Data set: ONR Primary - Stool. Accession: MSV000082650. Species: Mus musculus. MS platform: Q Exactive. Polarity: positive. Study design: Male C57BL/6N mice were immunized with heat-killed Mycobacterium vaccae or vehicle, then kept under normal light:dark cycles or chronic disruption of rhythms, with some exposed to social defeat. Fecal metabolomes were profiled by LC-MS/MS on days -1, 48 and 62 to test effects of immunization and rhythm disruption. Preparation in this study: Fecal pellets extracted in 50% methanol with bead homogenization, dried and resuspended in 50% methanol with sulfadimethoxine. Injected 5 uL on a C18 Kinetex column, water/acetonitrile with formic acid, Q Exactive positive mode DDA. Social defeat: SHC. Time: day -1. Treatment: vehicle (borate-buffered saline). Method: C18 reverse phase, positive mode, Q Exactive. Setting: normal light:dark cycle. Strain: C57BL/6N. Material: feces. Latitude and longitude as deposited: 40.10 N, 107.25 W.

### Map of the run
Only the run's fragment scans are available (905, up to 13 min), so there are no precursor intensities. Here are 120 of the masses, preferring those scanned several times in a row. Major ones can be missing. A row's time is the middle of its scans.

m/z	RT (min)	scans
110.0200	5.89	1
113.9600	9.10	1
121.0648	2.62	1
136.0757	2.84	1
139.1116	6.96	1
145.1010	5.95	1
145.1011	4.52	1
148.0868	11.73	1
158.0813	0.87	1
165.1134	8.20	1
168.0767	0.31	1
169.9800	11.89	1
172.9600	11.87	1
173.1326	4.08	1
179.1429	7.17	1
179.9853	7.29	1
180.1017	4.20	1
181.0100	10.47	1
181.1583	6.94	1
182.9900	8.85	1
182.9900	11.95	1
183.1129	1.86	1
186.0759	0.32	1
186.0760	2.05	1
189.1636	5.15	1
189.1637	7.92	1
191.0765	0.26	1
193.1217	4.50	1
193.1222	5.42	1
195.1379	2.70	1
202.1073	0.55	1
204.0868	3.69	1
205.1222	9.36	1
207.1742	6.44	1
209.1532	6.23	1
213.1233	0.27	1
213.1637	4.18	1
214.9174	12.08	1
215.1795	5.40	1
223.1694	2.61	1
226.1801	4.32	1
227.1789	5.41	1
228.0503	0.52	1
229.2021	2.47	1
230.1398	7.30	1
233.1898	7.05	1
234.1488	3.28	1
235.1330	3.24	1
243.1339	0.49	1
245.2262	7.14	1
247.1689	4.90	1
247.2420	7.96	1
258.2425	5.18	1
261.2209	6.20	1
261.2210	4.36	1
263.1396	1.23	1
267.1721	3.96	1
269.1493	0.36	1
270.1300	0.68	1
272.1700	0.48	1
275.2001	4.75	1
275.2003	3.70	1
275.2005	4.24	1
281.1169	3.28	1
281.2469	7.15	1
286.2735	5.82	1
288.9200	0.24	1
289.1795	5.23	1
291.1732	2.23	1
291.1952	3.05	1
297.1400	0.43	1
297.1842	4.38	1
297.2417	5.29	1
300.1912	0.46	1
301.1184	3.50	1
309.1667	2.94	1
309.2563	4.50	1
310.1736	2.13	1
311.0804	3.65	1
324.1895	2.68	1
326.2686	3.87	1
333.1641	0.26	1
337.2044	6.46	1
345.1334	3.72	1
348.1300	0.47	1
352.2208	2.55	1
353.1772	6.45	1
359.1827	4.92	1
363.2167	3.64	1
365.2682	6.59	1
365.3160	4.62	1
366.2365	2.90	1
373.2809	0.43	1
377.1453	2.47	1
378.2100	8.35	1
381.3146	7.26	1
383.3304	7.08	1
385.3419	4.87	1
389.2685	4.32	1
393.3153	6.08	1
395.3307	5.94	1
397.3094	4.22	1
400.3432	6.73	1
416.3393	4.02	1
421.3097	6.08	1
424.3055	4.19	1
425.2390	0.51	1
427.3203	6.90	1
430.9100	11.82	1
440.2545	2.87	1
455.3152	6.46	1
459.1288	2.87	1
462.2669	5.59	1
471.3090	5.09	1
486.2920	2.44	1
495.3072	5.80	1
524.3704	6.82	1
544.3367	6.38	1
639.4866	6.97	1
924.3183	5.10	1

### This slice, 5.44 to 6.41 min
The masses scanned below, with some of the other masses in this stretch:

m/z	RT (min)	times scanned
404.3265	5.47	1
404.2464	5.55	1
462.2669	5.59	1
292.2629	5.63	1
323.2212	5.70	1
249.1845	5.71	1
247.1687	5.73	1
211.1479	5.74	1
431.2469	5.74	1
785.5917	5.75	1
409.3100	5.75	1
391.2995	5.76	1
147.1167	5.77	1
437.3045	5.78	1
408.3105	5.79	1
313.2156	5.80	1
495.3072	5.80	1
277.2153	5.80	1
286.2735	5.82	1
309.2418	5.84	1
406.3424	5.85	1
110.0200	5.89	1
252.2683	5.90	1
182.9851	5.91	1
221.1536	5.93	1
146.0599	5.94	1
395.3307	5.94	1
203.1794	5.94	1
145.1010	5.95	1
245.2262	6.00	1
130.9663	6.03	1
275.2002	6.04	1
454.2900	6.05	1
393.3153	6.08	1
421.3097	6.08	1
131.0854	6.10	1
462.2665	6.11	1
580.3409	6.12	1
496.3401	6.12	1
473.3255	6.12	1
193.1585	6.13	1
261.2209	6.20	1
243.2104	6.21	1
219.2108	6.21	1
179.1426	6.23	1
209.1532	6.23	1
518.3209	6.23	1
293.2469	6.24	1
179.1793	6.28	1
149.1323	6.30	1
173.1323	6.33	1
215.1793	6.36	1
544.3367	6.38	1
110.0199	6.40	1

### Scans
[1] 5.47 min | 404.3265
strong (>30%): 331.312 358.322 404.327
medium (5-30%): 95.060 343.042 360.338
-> Precursor loses CO2 to 360.338, CH2O2 to 358.322. Formula candidates: C24H42N3O2+, score 0.84. The first would be C24H41N3O2 as [M+H]+. Under C24H42N3O2+: fragment formulas: 360.338 C23H42N3+, 358.322 C23H40N3+, 331.312 C22H39N2+, 95.060 C5H7N2+. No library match.

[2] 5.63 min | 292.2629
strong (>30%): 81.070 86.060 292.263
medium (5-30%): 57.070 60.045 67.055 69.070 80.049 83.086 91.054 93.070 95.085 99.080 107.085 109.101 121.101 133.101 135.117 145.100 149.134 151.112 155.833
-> Ion formula C19H34NO+; adduct and structure open. Estimated probability 0.92.
Fragment ions:
  m/z 57.070 C4H9+
  m/z 60.045 C2H6NO+
  m/z 67.055 C5H7+
  m/z 69.070 C5H9+
  m/z 80.049 C5H6N+
  m/z 81.070 C6H9+
  m/z 83.086 C6H11+
  m/z 86.060 C4H8NO+
  m/z 91.054 C7H7+
  m/z 93.070 C7H9+
  m/z 95.085 C7H11+
  m/z 99.080 C6H11O+
  m/z 107.085 C8H11+
  m/z 109.101 C8H13+
  m/z 121.101 C9H13+
  m/z 133.101 C10H13+
  m/z 135.117 C10H15+
  m/z 145.100 C11H13+
  m/z 149.134 C11H17+
  m/z 151.112 C10H15O+
  m/z 292.263 C19H34NO+ precursor

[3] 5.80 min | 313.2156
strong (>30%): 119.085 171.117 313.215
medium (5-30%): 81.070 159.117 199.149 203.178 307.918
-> Ion formula C21H29O2+; adduct and structure open. Estimated probability 0.97.
Fragment ions:
  m/z 81.070 C6H9+
  m/z 119.085 C9H11+
  m/z 159.117 C12H15+
  m/z 171.117 C13H15+
  m/z 199.149 C15H19+
  m/z 313.215 C21H29O2+ precursor
Structure candidates, most likely first:
  CCC#CC12CCC(=O)C=C1C1(C)CCC(=O)C(C)(C)C1CC2 as [M+H]+ 0.14
  CC1=CC2=CCC3C(C(O)CC4(C)C(=O)C5CC5C34)C2(C)CC1 as [M+H]+ 0.05
  COC(=O)C=C(C)CCC1C(C)=CC(O)C2C(C)(C=O)CCCC12C as [M+H-2H2O]+ 0.03
  none of these 0.78

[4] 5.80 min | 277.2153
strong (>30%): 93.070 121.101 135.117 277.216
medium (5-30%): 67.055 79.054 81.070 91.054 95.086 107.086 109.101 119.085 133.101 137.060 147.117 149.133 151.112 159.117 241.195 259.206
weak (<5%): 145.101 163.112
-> Ion formula C18H29O2+; adduct and structure open. Estimated probability 1.00. Likely class: Fatty Acyls.
Fragment ions:
  m/z 67.055 C5H7+
  m/z 79.054 C6H7+
  m/z 81.070 C6H9+
  m/z 91.054 C7H7+
  m/z 93.070 C7H9+
  m/z 95.086 C7H11+
  m/z 107.086 C8H11+
  m/z 109.101 C8H13+
  m/z 119.085 C9H11+
  m/z 121.101 C9H13+
  m/z 133.101 C10H13+
  m/z 135.117 C10H15+
  m/z 137.060 C8H9O2+
  m/z 145.101 C11H13+
  m/z 147.117 C11H15+
  m/z 149.133 C11H17+
  m/z 151.112 C10H15O+
  m/z 159.117 C12H15+
  m/z 163.112 C11H15O+
  m/z 241.195 C18H25+
  m/z 259.206 C18H27O+
  m/z 277.216 C18H29O2+ precursor

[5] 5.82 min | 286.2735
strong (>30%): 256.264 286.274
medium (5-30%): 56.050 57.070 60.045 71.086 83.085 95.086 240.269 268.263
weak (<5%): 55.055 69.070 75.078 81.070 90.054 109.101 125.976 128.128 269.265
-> Ion formula C17H36NO2+; adduct and structure open. Estimated probability 1.00. Likely class: Organooxygen compounds.
Fragment ions:
  m/z 55.055 C4H7+
  m/z 56.050 C3H6N+
  m/z 57.070 C4H9+
  m/z 60.045 C2H6NO+
  m/z 69.070 C5H9+
  m/z 71.086 C5H11+
  m/z 81.070 C6H9+
  m/z 83.085 C6H11+
  m/z 90.054 C3H8NO2+
  m/z 95.086 C7H11+
  m/z 109.101 C8H13+
  m/z 240.269 C16H34N+
  m/z 256.264 C16H34NO+
  m/z 268.263 C17H34NO+
  m/z 286.274 C17H36NO2+ precursor

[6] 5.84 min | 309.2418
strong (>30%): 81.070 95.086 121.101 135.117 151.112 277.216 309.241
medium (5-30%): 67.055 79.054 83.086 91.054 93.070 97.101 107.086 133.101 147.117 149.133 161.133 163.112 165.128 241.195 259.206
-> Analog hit: FA 18:1;O methyl ester | [M+H-H2O]+ | delta +13.9793 | +O -H2. (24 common, 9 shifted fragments) That gives C19H33O3+. Probably CH2 oxidized to a carbonyl; the site is not known. The scaffold is a hypothesis.
Fragment ions:
  m/z 67.055 C5H7+
  m/z 79.054 C6H7+
  m/z 81.070 C6H9+
  m/z 83.086 C6H11+
  m/z 91.054 C7H7+
  m/z 93.070 C7H9+
  m/z 95.086 C7H11+
  m/z 97.101 C7H13+
  m/z 107.086 C8H11+
  m/z 121.101 C9H13+
  m/z 133.101 C10H13+
  m/z 135.117 C10H15+
  m/z 147.117 C11H15+
  m/z 149.133 C11H17+
  m/z 151.112 C10H15O+
  m/z 161.133 C12H17+
  m/z 163.112 C11H15O+
  m/z 165.128 C11H17O+
  m/z 259.206 C18H27O+
  m/z 277.216 C18H29O2+
  m/z 309.241 C19H33O3+ precursor

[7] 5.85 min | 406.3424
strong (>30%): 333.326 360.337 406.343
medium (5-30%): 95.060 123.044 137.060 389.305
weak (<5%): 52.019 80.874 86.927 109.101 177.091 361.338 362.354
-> Ion C24H44N3O2+, likely [M+H]+ of C24H43N3O2; structure open. Estimated probability 0.94.
Fragment ions:
  m/z 95.060 C5H7N2+
  m/z 109.101 C8H13+
  m/z 123.044 C7H7O2+
  m/z 137.060 C8H9O2+
  m/z 177.091 C11H13O2+
  m/z 333.326 C22H41N2+
  m/z 360.337 C23H42N3+
  m/z 362.354 C23H44N3+
  m/z 406.343 C24H44N3O2+ precursor

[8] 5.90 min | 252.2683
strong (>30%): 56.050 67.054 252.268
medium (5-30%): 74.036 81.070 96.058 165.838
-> Ion formula C17H34N+; adduct and structure open. Estimated probability 0.99.
Fragment ions:
  m/z 56.050 C3H6N+
  m/z 67.054 C5H7+
  m/z 81.070 C6H9+
  m/z 252.268 C17H34N+ precursor

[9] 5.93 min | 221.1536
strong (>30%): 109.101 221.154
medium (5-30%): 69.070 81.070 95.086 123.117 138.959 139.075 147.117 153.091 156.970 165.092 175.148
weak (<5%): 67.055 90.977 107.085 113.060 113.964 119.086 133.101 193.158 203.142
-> Ion formula C14H21O2+; adduct and structure open. Estimated probability 0.99.
Fragment ions:
  m/z 69.070 C5H9+
  m/z 81.070 C6H9+
  m/z 95.086 C7H11+
  m/z 109.101 C8H13+
  m/z 123.117 C9H15+
  m/z 139.075 C8H11O2+
  m/z 147.117 C11H15+
  m/z 153.091 C9H13O2+
  m/z 165.092 C10H13O2+
  m/z 175.148 C13H19+
  m/z 193.158 C13H21O+
  m/z 221.154 C14H21O2+ precursor

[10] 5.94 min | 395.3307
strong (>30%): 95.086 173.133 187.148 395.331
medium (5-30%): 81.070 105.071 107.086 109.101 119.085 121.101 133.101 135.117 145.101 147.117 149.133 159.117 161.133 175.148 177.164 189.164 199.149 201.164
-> Ion formula C28H43O+; adduct and structure open. Estimated probability 0.97.
Fragment ions:
  m/z 81.070 C6H9+
  m/z 95.086 C7H11+
  m/z 105.071 C8H9+
  m/z 107.086 C8H11+
  m/z 109.101 C8H13+
  m/z 119.085 C9H11+
  m/z 121.101 C9H13+
  m/z 133.101 C10H13+
  m/z 135.117 C10H15+
  m/z 145.101 C11H13+
  m/z 147.117 C11H15+
  m/z 149.133 C11H17+
  m/z 159.117 C12H15+
  m/z 161.133 C12H17+
  m/z 173.133 C13H17+
  m/z 175.148 C13H19+
  m/z 177.164 C13H21+
  m/z 187.148 C14H19+
  m/z 189.164 C14H21+
  m/z 199.149 C15H19+
  m/z 201.164 C15H21+
  m/z 395.331 C28H43O+ precursor

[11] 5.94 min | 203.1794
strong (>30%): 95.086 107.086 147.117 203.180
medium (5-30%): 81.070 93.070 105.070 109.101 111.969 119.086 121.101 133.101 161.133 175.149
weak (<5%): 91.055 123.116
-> Ion formula C15H23+; adduct and structure open. Estimated probability 1.00.
Fragment ions:
  m/z 81.070 C6H9+
  m/z 91.055 C7H7+
  m/z 93.070 C7H9+
  m/z 95.086 C7H11+
  m/z 105.070 C8H9+
  m/z 107.086 C8H11+
  m/z 109.101 C8H13+
  m/z 119.086 C9H11+
  m/z 121.101 C9H13+
  m/z 123.116 C9H15+
  m/z 133.101 C10H13+
  m/z 147.117 C11H15+
  m/z 161.133 C12H17+
  m/z 175.149 C13H19+
  m/z 203.180 C15H23+ precursor

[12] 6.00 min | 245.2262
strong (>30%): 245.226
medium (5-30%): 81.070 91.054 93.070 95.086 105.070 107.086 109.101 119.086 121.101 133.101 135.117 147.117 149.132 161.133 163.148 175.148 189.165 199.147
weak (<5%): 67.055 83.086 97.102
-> Ion formula C18H29+; adduct and structure open. Estimated probability 1.00.
Fragment ions:
  m/z 67.055 C5H7+
  m/z 81.070 C6H9+
  m/z 83.086 C6H11+
  m/z 91.054 C7H7+
  m/z 93.070 C7H9+
  m/z 95.086 C7H11+
  m/z 97.102 C7H13+
  m/z 105.070 C8H9+
  m/z 107.086 C8H11+
  m/z 109.101 C8H13+
  m/z 119.086 C9H11+
  m/z 121.101 C9H13+
  m/z 133.101 C10H13+
  m/z 135.117 C10H15+
  m/z 147.117 C11H15+
  m/z 149.132 C11H17+
  m/z 161.133 C12H17+
  m/z 163.148 C12H19+
  m/z 175.148 C13H19+
  m/z 245.226 C18H29+ precursor

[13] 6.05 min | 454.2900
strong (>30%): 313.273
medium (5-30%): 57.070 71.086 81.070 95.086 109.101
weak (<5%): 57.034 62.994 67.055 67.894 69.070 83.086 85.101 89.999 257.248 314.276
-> lysophosphatidylethanolamine; LPE 16:0; C21H44NO7P; [M+H]+.
Fragment ions:
  m/z 57.034 C3H5O+
  m/z 57.070 C4H9+
  m/z 71.086 C5H11+
  m/z 81.070 C6H9+
  m/z 83.086 C6H11+
  m/z 85.101 C6H13+
  m/z 95.086 C7H11+
  m/z 109.101 C8H13+
  m/z 313.273 C19H37O3+

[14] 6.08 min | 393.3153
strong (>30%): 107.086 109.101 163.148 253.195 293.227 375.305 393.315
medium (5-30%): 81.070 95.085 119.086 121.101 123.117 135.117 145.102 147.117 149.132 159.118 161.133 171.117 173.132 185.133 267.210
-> Ion formula C28H41O+; adduct and structure open. Estimated probability 0.90.
Fragment ions:
  m/z 81.070 C6H9+
  m/z 95.085 C7H11+
  m/z 107.086 C8H11+
  m/z 109.101 C8H13+
  m/z 119.086 C9H11+
  m/z 121.101 C9H13+
  m/z 123.117 C9H15+
  m/z 135.117 C10H15+
  m/z 145.102 C11H13+
  m/z 147.117 C11H15+
  m/z 149.132 C11H17+
  m/z 159.118 C12H15+
  m/z 161.133 C12H17+
  m/z 163.148 C12H19+
  m/z 171.117 C13H15+
  m/z 173.132 C13H17+
  m/z 185.133 C14H17+
  m/z 253.195 C19H25+
  m/z 267.210 C20H27+
  m/z 293.227 C22H29+
  m/z 375.305 C28H39+
  m/z 393.315 C28H41O+ precursor

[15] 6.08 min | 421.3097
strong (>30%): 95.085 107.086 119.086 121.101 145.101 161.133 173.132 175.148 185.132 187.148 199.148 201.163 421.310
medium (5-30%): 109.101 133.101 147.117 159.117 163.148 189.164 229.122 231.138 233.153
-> Ion formula C29H41O2+; adduct and structure open. Estimated probability 0.99.
Fragment ions:
  m/z 95.085 C7H11+
  m/z 107.086 C8H11+
  m/z 109.101 C8H13+
  m/z 119.086 C9H11+
  m/z 121.101 C9H13+
  m/z 133.101 C10H13+
  m/z 145.101 C11H13+
  m/z 147.117 C11H15+
  m/z 159.117 C12H15+
  m/z 161.133 C12H17+
  m/z 163.148 C12H19+
  m/z 173.132 C13H17+
  m/z 175.148 C13H19+
  m/z 185.132 C14H17+
  m/z 187.148 C14H19+
  m/z 189.164 C14H21+
  m/z 199.148 C15H19+
  m/z 201.163 C15H21+
  m/z 229.122 C15H17O2+
  m/z 231.138 C15H19O2+
  m/z 233.153 C15H21O2+
  m/z 421.310 C29H41O2+ precursor

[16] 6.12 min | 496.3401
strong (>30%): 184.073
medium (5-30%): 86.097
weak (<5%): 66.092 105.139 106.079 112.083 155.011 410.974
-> Ion formula C24H51NO7P+; adduct and structure open. Estimated probability 1.00. Likely class: Glycerophospholipids.
Fragment ions:
  m/z 86.097 C5H12N+
  m/z 184.073 C5H15NO4P+

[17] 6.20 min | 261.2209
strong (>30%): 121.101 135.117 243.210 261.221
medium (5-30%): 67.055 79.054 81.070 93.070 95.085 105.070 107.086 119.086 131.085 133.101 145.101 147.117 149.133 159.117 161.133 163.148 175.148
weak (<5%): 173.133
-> Ion formula C18H29O+; adduct and structure open. Estimated probability 1.00.
Fragment ions:
  m/z 67.055 C5H7+
  m/z 79.054 C6H7+
  m/z 81.070 C6H9+
  m/z 93.070 C7H9+
  m/z 95.085 C7H11+
  m/z 105.070 C8H9+
  m/z 107.086 C8H11+
  m/z 119.086 C9H11+
  m/z 121.101 C9H13+
  m/z 131.085 C10H11+
  m/z 133.101 C10H13+
  m/z 135.117 C10H15+
  m/z 145.101 C11H13+
  m/z 147.117 C11H15+
  m/z 149.133 C11H17+
  m/z 159.117 C12H15+
  m/z 161.133 C12H17+
  m/z 163.148 C12H19+
  m/z 173.133 C13H17+
  m/z 175.148 C13H19+
  m/z 243.210 C18H27+
  m/z 261.221 C18H29O+ precursor

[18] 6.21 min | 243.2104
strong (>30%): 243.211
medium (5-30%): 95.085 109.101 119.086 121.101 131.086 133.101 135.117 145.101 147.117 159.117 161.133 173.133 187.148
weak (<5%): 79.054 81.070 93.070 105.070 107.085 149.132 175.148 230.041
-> Ion formula C18H27+; adduct and structure open. Estimated probability 1.00.
Fragment ions:
  m/z 79.054 C6H7+
  m/z 81.070 C6H9+
  m/z 93.070 C7H9+
  m/z 95.085 C7H11+
  m/z 105.070 C8H9+
  m/z 107.085 C8H11+
  m/z 109.101 C8H13+
  m/z 119.086 C9H11+
  m/z 121.101 C9H13+
  m/z 131.086 C10H11+
  m/z 133.101 C10H13+
  m/z 135.117 C10H15+
  m/z 145.101 C11H13+
  m/z 147.117 C11H15+
  m/z 149.132 C11H17+
  m/z 159.117 C12H15+
  m/z 161.133 C12H17+
  m/z 173.133 C13H17+
  m/z 175.148 C13H19+
  m/z 187.148 C14H19+
  m/z 243.211 C18H27+ precursor

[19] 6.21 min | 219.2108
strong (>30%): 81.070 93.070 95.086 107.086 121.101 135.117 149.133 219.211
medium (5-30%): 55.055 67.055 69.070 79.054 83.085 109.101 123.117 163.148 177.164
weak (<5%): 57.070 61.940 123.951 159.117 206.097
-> Ion formula C16H27+; adduct and structure open. Estimated probability 1.00.
Fragment ions:
  m/z 55.055 C4H7+
  m/z 57.070 C4H9+
  m/z 67.055 C5H7+
  m/z 69.070 C5H9+
  m/z 79.054 C6H7+
  m/z 81.070 C6H9+
  m/z 83.085 C6H11+
  m/z 93.070 C7H9+
  m/z 95.086 C7H11+
  m/z 107.086 C8H11+
  m/z 109.101 C8H13+
  m/z 121.101 C9H13+
  m/z 123.117 C9H15+
  m/z 135.117 C10H15+
  m/z 149.133 C11H17+
  m/z 163.148 C12H19+
  m/z 177.164 C13H21+
  m/z 219.211 C16H27+ precursor

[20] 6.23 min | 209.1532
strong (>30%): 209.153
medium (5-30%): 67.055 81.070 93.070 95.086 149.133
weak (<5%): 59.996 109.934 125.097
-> Ion formula C13H21O2+; adduct and structure open. Estimated probability 0.99.
Fragment ions:
  m/z 67.055 C5H7+
  m/z 81.070 C6H9+
  m/z 93.070 C7H9+
  m/z 95.086 C7H11+
  m/z 125.097 C8H13O+
  m/z 149.133 C11H17+
  m/z 209.153 C13H21O2+ precursor
Structure candidates for C13H20O2 [M+H]+, most likely first:
  Isobornyl acrylate, C=CC(=O)OC1CC2CCC1(C)C2(C)C 0.07
  9-tricyclo[5.2.2.01,6]undecanyl acetate, CC(=O)OC1CC2CCC13CCCCC23 0.03
  none of these 0.90

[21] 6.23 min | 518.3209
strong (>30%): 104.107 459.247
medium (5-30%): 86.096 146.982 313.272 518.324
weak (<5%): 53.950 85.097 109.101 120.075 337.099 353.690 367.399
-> C24H50NO7P, seen as [M+Na]+: LPC 16:0. The spectrum gives chain length, not branching or attachment site.
Fragment ions:
  m/z 86.096 C5H12N+
  m/z 104.107 C5H14NO+
  m/z 109.101 C8H13+
  m/z 146.982 C2H5NaO4P+
  m/z 459.247 C21H41NaO7P+
  m/z 518.324 C24H50NNaO7P+ precursor

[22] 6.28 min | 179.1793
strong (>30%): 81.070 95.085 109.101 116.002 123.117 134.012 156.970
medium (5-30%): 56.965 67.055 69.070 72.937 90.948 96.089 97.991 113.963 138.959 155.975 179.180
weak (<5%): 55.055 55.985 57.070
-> Ion formula C13H23+; adduct and structure open. Estimated probability 0.97.
Fragment ions:
  m/z 57.070 C4H9+
  m/z 67.055 C5H7+
  m/z 69.070 C5H9+
  m/z 81.070 C6H9+
  m/z 95.085 C7H11+
  m/z 109.101 C8H13+
  m/z 123.117 C9H15+
  m/z 179.180 C13H23+ precursor

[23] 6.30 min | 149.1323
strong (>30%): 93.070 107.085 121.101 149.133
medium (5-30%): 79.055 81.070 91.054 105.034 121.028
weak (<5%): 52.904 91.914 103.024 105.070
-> Ion formula C11H17+; adduct and structure open. Estimated probability 1.00.
Fragment ions:
  m/z 79.055 C6H7+
  m/z 81.070 C6H9+
  m/z 91.054 C7H7+
  m/z 93.070 C7H9+
  m/z 105.070 C8H9+
  m/z 107.085 C8H11+
  m/z 121.101 C9H13+
  m/z 149.133 C11H17+ precursor

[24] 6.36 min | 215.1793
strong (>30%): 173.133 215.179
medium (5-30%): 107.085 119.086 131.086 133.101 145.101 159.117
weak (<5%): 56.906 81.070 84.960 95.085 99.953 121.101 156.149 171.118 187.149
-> Ion formula C16H23+; adduct and structure open. Estimated probability 1.00.
Fragment ions:
  m/z 81.070 C6H9+
  m/z 95.085 C7H11+
  m/z 107.085 C8H11+
  m/z 119.086 C9H11+
  m/z 121.101 C9H13+
  m/z 131.086 C10H11+
  m/z 133.101 C10H13+
  m/z 145.101 C11H13+
  m/z 159.117 C12H15+
  m/z 173.133 C13H17+
  m/z 187.149 C14H19+
  m/z 215.179 C16H23+ precursor

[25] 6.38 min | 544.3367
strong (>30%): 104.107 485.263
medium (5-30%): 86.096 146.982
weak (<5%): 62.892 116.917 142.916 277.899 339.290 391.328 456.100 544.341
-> Lipid LPC 18:1 (C26H52NO7P, [M+Na]+), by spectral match.
Fragment ions:
  m/z 86.096 C5H12N+
  m/z 104.107 C5H14NO+
  m/z 146.982 C2H5NaO4P+
  m/z 339.290 C21H39O3+
  m/z 485.263 C23H43NaO7P+
  m/z 544.341 C26H52NNaO7P+ precursor

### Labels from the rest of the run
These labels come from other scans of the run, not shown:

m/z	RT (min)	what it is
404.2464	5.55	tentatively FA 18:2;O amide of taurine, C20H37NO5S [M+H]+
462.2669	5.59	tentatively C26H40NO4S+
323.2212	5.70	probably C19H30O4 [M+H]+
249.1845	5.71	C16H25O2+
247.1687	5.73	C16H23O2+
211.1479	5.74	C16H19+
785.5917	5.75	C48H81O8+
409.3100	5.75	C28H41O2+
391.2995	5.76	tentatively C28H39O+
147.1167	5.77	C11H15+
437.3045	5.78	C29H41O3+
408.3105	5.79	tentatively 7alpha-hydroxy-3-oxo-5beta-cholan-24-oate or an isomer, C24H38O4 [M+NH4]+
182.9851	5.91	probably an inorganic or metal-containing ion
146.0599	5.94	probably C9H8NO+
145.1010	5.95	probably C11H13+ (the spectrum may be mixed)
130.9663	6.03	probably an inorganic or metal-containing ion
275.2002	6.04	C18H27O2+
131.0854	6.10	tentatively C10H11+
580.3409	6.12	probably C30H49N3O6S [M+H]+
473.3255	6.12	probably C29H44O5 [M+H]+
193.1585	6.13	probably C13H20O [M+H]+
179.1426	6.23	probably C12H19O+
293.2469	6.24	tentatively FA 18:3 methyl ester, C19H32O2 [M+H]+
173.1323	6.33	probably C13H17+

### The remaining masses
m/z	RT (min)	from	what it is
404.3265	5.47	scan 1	unassigned
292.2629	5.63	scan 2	C19H34NO+
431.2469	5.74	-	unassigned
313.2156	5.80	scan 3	C21H29O2+
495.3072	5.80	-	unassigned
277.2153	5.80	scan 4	C18H29O2+
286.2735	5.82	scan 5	C17H36NO2+
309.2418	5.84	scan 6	C19H33O3+
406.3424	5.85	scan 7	probably C24H43N3O2 [M+H]+
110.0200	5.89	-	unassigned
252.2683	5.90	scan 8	C17H34N+
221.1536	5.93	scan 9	C14H21O2+
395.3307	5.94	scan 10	C28H43O+
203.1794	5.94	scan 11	C15H23+
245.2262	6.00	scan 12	C18H29+
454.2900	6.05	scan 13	LPE 16:0, C21H44NO7P [M+H]+
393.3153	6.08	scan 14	C28H41O+
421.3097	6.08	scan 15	C29H41O2+
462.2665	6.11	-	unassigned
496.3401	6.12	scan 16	C24H51NO7P+
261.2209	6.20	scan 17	C18H29O+
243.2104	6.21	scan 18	C18H27+
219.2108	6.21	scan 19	C16H27+
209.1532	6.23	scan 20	C13H21O2+
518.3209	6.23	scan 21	putatively LPC 16:0, C24H50NO7P [M+Na]+
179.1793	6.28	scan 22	C13H23+
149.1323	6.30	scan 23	C11H17+
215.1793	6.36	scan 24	C16H23+
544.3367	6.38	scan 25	putatively LPC 18:1, C26H52NO7P [M+Na]+
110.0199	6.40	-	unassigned